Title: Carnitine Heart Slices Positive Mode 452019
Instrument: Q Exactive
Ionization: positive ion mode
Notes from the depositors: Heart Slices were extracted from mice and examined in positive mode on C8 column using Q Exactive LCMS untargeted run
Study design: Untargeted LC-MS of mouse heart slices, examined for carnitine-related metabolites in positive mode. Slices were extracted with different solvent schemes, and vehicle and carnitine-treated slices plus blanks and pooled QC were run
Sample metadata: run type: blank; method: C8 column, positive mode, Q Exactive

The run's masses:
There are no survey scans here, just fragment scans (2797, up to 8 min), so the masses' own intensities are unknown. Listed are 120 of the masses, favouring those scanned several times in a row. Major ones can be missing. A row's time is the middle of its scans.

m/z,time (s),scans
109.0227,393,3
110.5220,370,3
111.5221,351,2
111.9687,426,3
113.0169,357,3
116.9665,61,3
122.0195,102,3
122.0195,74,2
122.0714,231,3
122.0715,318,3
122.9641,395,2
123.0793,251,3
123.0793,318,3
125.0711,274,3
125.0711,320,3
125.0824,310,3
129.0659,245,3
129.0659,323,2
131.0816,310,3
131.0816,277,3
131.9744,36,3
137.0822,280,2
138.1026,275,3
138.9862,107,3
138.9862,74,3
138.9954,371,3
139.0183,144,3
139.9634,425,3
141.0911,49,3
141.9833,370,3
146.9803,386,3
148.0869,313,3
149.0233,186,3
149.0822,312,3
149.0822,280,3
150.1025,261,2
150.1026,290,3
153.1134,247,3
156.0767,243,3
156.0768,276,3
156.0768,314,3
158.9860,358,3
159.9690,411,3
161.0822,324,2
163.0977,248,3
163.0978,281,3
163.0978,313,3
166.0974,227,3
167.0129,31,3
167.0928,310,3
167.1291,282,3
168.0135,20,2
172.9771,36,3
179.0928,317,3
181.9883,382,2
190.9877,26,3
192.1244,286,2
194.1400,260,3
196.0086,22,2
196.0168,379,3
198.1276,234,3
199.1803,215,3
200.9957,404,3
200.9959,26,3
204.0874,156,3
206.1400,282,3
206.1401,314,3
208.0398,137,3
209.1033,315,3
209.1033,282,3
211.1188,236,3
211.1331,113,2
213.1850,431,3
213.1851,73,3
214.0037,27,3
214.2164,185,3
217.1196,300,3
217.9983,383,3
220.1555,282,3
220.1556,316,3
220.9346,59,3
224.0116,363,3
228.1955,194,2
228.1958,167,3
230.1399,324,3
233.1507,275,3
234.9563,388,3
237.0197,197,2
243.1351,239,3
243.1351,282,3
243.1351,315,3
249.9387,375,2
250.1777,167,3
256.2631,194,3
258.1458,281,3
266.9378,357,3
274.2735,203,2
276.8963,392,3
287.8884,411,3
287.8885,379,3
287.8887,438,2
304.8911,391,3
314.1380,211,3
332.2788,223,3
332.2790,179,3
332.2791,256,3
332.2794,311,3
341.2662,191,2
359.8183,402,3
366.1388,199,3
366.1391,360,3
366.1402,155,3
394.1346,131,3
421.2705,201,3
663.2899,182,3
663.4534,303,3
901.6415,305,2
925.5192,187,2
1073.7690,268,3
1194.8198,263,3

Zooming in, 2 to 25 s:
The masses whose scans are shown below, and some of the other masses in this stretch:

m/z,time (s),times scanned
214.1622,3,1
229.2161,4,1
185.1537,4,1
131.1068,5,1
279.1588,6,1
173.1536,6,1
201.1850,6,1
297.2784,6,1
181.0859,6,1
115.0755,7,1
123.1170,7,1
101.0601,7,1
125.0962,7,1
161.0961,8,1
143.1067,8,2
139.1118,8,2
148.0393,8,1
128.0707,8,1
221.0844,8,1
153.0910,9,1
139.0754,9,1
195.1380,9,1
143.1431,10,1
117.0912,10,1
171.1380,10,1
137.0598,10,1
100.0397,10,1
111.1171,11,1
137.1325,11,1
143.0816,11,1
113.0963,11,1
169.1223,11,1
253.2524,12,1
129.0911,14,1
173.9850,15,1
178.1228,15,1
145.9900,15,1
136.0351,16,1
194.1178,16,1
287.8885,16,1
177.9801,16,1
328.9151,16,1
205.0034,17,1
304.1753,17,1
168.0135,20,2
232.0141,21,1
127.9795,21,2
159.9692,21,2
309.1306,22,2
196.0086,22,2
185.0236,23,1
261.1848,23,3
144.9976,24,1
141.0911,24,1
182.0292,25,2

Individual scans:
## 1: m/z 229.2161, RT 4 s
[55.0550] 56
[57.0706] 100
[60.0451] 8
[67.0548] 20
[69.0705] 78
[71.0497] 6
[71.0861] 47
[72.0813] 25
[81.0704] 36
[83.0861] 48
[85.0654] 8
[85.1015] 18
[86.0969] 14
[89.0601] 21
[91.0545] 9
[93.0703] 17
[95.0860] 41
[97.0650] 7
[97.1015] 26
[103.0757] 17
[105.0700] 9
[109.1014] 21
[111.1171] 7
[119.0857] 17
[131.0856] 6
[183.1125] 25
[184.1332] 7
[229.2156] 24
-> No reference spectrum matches. No formula scored well. By mass alone: 111.1171 C8H15+, 103.0757 C5H11O2+, 97.1015 C7H13+, 89.0601 C4H9O2+, 85.1015 C6H13+, 85.0654 C5H9O+, 83.0861 C6H11+, 71.0861 C5H11+, 71.0497 C4H7O+, 69.0705 C5H9+, 57.0706 C4H9+, 55.0550 C4H7+.

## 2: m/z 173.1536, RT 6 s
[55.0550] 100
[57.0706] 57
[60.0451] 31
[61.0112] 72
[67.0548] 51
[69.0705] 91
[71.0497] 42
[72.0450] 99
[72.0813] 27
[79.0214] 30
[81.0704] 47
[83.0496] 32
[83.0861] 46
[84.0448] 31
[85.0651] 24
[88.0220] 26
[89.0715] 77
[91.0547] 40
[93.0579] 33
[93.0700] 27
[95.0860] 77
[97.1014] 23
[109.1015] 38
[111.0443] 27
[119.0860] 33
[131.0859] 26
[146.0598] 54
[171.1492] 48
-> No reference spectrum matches. No formula scored well. By mass alone: 97.1014 C7H13+, 85.0651 C5H9O+, 83.0861 C6H11+, 71.0497 C4H7O+, 69.0705 C5H9+, 57.0706 C4H9+, 55.0550 C4H7+.

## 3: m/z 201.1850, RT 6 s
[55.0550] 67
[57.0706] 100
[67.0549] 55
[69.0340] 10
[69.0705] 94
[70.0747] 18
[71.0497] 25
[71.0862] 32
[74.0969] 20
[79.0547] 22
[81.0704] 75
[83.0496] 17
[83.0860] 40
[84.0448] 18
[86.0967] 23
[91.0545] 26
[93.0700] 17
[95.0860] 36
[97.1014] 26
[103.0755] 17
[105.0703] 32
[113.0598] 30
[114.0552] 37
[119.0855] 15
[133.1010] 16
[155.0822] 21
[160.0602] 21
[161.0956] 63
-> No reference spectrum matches. No formula scored well. By mass alone: 103.0755 C5H11O2+, 97.1014 C7H13+, 83.0860 C6H11+, 71.0862 C5H11+, 71.0497 C4H7O+, 69.0705 C5H9+, 57.0706 C4H9+, 55.0550 C4H7+.

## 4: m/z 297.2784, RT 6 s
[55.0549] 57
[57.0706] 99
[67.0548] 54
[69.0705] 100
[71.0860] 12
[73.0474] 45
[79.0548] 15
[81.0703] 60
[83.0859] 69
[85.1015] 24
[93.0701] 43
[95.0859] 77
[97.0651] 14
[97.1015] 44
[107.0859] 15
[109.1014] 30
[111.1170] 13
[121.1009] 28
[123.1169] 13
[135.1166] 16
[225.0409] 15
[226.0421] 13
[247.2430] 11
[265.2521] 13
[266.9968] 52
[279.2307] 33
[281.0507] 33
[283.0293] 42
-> Tentatively the lipid FA 18:1 methyl ester (C19H36O2, [M+H]+).
Peaks:
247.2430: C18H31+
135.1166: C10H15+
123.1169: C9H15+ loss of C10H22O2
121.1009: C9H13+
111.1170: C8H15+ loss of C11H22O2
109.1014: C8H13+ loss of C11H24O2
107.0859: C8H11+
97.1015: C7H13+
97.0651: C6H9O+
95.0859: C7H11+
93.0701: C7H9+
85.1015: C6H13+
83.0859: C6H11+
81.0703: C6H9+
79.0548: C6H7+
71.0860: C5H11+
69.0705: C5H9+
67.0548: C5H7+
57.0706: C4H9+
55.0549: C4H7+

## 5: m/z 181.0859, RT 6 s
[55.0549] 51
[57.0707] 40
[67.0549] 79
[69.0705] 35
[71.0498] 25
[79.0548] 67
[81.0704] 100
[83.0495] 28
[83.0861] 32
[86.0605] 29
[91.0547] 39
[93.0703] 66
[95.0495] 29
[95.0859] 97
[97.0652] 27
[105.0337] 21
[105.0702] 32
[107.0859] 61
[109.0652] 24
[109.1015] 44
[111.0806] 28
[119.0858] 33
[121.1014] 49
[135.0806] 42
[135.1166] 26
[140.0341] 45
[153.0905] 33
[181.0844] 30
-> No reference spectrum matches. No formula scored well. Precursor loses CO to 153.0905, CH2O2 to 135.0806, C2H2O3 to 107.0859, C3H2O3 to 95.0859. By mass alone: 135.0806 C9H11O+, 121.1014 C9H13+, 119.0858 C9H11+, 111.0806 C7H11O+, 109.1015 C8H13+, 109.0652 C7H9O+, 107.0859 C8H11+, 105.0702 C8H9+, 97.0652 C6H9O+, 95.0859 C7H11+, 95.0495 C6H7O+, 93.0703 C7H9+, 91.0547 C7H7+, 86.0605 C4H8NO+, 83.0861 C6H11+, 83.0495 C5H7O+, 81.0704 C6H9+, 79.0548 C6H7+, 71.0498 C4H7O+, 69.0705 C5H9+, 67.0549 C5H7+, 57.0707 C4H9+, 55.0549 C4H7+.

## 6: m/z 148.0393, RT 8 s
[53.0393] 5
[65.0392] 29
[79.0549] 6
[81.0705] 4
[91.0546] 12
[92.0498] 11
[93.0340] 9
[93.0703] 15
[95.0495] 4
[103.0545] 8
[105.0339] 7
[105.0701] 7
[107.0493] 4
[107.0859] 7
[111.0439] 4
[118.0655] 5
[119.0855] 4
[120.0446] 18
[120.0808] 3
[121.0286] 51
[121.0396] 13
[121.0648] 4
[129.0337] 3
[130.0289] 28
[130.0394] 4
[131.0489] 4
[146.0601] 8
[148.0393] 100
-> Composition C8H6NO2+; not identified further.
Chance of each structure for C8H5NO2 [M+H]+:
2-hydroxybenzoyl cyanide, N#CC(=O)c1ccccc1O, p=7%
Phthalimide, O=C1N=C(O)c2ccccc21, p=6%
not listed, p=87%
Peaks:
148.0393: precursor
121.0286: C7H5O2+ loss of HCN
120.0446: C7H6NO+ loss of CO
105.0339: C7H5O+ loss of HNCO
93.0340: C6H5O+ loss of C2HNO
92.0498: C6H6N+ loss of C2O2
65.0392: C5H5+ loss of C3HNO2

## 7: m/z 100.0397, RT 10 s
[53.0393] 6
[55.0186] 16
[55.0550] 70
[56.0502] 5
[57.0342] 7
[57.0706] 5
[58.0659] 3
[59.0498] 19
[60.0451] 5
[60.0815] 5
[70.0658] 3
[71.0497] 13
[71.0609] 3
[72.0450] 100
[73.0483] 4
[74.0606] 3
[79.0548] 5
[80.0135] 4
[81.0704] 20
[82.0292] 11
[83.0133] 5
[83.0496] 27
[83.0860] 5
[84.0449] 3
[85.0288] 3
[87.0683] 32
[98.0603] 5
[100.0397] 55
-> Composition C4H6NO2+; not identified further.

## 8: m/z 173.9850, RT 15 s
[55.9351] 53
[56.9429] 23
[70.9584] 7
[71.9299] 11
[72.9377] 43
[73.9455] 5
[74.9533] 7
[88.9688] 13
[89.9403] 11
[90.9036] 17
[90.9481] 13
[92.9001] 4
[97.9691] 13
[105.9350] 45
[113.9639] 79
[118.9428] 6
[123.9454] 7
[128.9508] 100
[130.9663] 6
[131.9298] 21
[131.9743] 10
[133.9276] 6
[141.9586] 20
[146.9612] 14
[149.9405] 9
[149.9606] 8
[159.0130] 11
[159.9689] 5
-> Likely inorganic or metal-containing ion.

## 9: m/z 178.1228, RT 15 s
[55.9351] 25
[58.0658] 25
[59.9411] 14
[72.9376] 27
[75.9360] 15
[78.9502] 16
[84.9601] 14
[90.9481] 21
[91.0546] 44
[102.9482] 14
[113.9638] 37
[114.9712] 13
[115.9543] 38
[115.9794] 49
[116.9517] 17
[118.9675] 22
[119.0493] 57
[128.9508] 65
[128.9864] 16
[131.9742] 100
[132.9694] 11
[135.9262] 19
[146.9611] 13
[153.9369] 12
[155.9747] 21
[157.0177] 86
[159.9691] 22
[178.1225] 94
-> Tentative composition C11H16NO+. Some main peaks are unassigned, so the spectrum may be mixed.

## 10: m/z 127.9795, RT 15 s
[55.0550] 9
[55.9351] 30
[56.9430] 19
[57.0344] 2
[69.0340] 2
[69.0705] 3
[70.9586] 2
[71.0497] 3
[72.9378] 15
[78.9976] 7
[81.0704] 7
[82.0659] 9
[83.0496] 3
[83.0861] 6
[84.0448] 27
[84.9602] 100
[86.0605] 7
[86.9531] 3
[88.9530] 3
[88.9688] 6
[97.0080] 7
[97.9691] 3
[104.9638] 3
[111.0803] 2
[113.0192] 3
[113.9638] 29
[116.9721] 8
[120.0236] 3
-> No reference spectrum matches. No formula scored well.

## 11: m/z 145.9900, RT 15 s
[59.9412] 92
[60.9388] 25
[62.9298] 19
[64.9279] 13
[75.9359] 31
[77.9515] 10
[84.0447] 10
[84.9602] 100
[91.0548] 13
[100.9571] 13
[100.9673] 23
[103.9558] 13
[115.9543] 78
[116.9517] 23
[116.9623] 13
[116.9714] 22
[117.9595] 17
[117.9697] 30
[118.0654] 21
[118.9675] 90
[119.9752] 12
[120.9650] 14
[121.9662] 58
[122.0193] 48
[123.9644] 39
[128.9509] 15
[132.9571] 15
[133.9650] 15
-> Likely inorganic or metal-containing ion.

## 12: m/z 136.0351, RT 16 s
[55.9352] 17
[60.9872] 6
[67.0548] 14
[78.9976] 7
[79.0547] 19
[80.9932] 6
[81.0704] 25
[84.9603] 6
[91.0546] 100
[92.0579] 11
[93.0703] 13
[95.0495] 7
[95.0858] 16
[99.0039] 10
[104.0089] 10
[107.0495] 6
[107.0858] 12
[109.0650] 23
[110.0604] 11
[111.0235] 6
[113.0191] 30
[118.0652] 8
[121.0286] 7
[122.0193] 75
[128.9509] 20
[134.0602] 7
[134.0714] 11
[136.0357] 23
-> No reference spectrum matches. No formula scored well. By mass alone: 91.0546 C7H7+.

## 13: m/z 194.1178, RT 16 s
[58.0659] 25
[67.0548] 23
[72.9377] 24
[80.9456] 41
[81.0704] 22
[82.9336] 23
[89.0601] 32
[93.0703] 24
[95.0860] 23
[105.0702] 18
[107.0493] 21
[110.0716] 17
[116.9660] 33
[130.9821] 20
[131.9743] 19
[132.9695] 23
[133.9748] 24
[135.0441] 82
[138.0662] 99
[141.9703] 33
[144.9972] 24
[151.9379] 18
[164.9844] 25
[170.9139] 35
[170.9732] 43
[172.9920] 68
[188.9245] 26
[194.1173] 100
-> Ion C11H16NO2+, likely [M+H]+ of C11H15NO2; structure open.

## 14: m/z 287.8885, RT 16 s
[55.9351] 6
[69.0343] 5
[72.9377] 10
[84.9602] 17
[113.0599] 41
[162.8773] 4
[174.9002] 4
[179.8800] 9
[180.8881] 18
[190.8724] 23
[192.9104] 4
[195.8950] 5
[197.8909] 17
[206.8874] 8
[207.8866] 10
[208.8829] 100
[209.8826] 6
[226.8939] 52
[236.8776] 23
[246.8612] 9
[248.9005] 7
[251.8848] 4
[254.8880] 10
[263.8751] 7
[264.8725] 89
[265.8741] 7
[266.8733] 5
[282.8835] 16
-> Likely inorganic or metal-containing ion.

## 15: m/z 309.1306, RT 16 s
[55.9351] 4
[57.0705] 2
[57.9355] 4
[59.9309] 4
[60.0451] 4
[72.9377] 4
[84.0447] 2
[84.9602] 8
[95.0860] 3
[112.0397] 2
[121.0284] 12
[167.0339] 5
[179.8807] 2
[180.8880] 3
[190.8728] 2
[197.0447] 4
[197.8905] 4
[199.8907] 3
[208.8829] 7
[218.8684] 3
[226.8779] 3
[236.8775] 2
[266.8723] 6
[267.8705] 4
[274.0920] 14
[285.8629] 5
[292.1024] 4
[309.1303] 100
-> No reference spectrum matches. No formula scored well. By mass alone: 112.0397 C5H6NO2+, 95.0860 C7H11+, 84.0447 C4H6NO+, 60.0451 C2H6NO+, 57.0705 C4H9+.

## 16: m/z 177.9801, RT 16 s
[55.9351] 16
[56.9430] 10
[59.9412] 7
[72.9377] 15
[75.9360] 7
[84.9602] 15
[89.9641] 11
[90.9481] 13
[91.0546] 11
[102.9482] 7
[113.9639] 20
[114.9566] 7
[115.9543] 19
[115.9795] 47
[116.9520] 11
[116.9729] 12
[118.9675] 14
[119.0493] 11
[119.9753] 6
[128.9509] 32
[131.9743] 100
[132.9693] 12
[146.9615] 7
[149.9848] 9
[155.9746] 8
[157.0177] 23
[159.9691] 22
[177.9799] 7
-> Likely inorganic or metal-containing ion.

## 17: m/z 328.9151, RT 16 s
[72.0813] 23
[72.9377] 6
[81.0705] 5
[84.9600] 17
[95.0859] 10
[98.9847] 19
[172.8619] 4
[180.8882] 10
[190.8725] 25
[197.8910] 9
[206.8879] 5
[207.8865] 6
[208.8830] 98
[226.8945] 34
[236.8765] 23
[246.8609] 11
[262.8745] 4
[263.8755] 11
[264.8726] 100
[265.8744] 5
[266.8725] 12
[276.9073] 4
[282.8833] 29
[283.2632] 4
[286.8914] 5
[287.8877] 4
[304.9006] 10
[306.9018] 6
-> Likely inorganic or metal-containing ion.

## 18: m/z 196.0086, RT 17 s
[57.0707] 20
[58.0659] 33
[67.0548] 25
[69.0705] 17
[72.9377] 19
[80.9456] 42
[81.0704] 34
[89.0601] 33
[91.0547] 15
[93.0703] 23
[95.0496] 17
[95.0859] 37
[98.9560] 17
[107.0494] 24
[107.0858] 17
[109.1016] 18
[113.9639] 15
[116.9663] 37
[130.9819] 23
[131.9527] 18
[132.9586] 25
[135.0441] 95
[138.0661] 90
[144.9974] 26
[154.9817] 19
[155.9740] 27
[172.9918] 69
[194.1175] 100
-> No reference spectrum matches. No formula scored well.

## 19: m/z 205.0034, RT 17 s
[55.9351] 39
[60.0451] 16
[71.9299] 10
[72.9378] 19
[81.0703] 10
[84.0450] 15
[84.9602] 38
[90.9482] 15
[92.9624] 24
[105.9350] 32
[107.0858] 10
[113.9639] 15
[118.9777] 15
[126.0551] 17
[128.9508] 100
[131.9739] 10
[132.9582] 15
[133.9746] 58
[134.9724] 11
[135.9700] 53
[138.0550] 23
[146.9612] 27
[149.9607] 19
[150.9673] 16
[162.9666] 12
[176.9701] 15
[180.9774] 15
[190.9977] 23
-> Likely inorganic or metal-containing ion.

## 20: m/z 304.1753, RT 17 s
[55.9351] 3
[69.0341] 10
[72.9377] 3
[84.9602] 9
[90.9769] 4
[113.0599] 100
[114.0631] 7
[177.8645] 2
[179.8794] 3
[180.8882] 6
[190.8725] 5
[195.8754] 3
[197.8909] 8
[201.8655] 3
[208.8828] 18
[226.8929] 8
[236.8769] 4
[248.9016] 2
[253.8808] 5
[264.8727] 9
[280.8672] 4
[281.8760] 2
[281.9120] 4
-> Tentatively C=C(C)C(=O)OCCOCCOCCOC(=O)C(=C)C (C14H22O6, [M+NH4]+).
Chance of each structure for C14H22O6 [M+NH4]+:
C=C(C)C(=O)OCCOCCOCCOC(=O)C(=C)C, p=63%
not listed, p=37%
Peaks:
113.0599: C6H9O2+ loss of C8H17NO4
69.0341: C4H5O+

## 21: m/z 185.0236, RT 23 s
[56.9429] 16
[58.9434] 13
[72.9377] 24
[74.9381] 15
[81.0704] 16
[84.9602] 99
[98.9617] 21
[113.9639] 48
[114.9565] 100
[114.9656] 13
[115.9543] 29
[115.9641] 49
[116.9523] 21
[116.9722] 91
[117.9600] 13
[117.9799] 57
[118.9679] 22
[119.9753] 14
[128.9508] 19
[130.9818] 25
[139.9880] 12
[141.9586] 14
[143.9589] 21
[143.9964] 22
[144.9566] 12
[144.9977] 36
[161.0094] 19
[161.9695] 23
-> Likely inorganic or metal-containing ion.

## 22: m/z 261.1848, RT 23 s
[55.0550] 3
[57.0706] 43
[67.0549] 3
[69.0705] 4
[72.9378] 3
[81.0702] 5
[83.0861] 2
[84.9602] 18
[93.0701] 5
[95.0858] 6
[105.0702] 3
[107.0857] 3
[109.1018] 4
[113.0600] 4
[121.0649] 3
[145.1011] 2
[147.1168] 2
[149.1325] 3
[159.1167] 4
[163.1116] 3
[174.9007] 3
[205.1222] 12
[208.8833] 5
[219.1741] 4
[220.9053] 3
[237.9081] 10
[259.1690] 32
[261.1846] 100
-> Ion C17H25O2+, likely [M+H]+ of C17H24O2; structure open.
Peaks:
261.1846: precursor
219.1741: C15H23O+ loss of C2H2O
205.1222: C13H17O2+ loss of C4H8
163.1116: C11H15O+ loss of C6H10O
159.1167: C12H15+ loss of C5H10O2
149.1325: C11H17+ loss of C6H8O2
121.0649: C8H9O+ loss of C9H16O
113.0600: C6H9O2+ loss of C11H16
109.1018: C8H13+ loss of C9H12O2
107.0857: C8H11+ loss of C9H14O2
105.0702: C8H9+ loss of C9H16O2
95.0858: C7H11+ loss of C10H14O2
93.0701: C7H9+ loss of C10H16O2
81.0702: C6H9+ loss of C11H16O2
69.0705: C5H9+ loss of C12H16O2
67.0549: C5H7+ loss of C12H18O2
57.0706: C4H9+
55.0550: C4H7+

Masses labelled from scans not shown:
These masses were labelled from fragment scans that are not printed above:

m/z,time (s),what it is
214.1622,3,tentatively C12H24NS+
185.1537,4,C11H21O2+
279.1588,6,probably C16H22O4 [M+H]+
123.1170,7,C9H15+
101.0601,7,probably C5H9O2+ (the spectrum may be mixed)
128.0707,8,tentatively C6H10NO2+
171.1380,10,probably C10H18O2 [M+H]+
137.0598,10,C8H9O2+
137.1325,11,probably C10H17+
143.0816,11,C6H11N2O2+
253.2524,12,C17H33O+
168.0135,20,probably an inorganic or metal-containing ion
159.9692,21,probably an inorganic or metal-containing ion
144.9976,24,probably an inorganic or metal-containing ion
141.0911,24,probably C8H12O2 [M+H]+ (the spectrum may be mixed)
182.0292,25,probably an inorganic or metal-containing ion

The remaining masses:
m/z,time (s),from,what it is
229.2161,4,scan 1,unknown
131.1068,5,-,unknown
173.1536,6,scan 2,unknown
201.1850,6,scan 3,unknown
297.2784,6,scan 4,"tentatively FA 18:1 methyl ester, C19H36O2 [M+H]+"
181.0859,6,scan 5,unknown
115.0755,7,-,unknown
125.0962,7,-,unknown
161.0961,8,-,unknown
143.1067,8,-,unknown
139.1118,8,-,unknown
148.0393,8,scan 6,C8H6NO2+
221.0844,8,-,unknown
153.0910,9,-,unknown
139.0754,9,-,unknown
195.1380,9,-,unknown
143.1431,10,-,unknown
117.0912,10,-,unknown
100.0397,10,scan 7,probably C4H6NO2+
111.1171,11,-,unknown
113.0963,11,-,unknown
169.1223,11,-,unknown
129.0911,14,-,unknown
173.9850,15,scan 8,probably an inorganic or metal-containing ion
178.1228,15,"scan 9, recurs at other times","tentatively C11H16NO+ (the spectrum may be mixed) (perhaps background, or a peak's tail)"
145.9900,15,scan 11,probably an inorganic or metal-containing ion
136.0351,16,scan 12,unknown
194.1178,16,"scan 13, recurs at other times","probably C11H15NO2 [M+H]+ (perhaps background, or a peak's tail)"
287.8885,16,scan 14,probably an inorganic or metal-containing ion
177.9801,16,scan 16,probably an inorganic or metal-containing ion
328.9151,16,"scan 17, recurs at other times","probably an inorganic or metal-containing ion (perhaps background, or a peak's tail)"
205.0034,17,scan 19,probably an inorganic or metal-containing ion
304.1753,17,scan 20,"tentatively C=C(C)C(=O)OCCOCCOCCOC(=O)C(=C)C, C14H22O6 [M+NH4]+, usually a lab contaminant"
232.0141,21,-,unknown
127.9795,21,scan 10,unknown
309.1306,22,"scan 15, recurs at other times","unknown (perhaps background, or a peak's tail)"
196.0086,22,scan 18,unknown
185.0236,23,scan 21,probably an inorganic or metal-containing ion
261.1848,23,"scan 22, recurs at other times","probably C17H24O2 [M+H]+ (perhaps background, or a peak's tail)"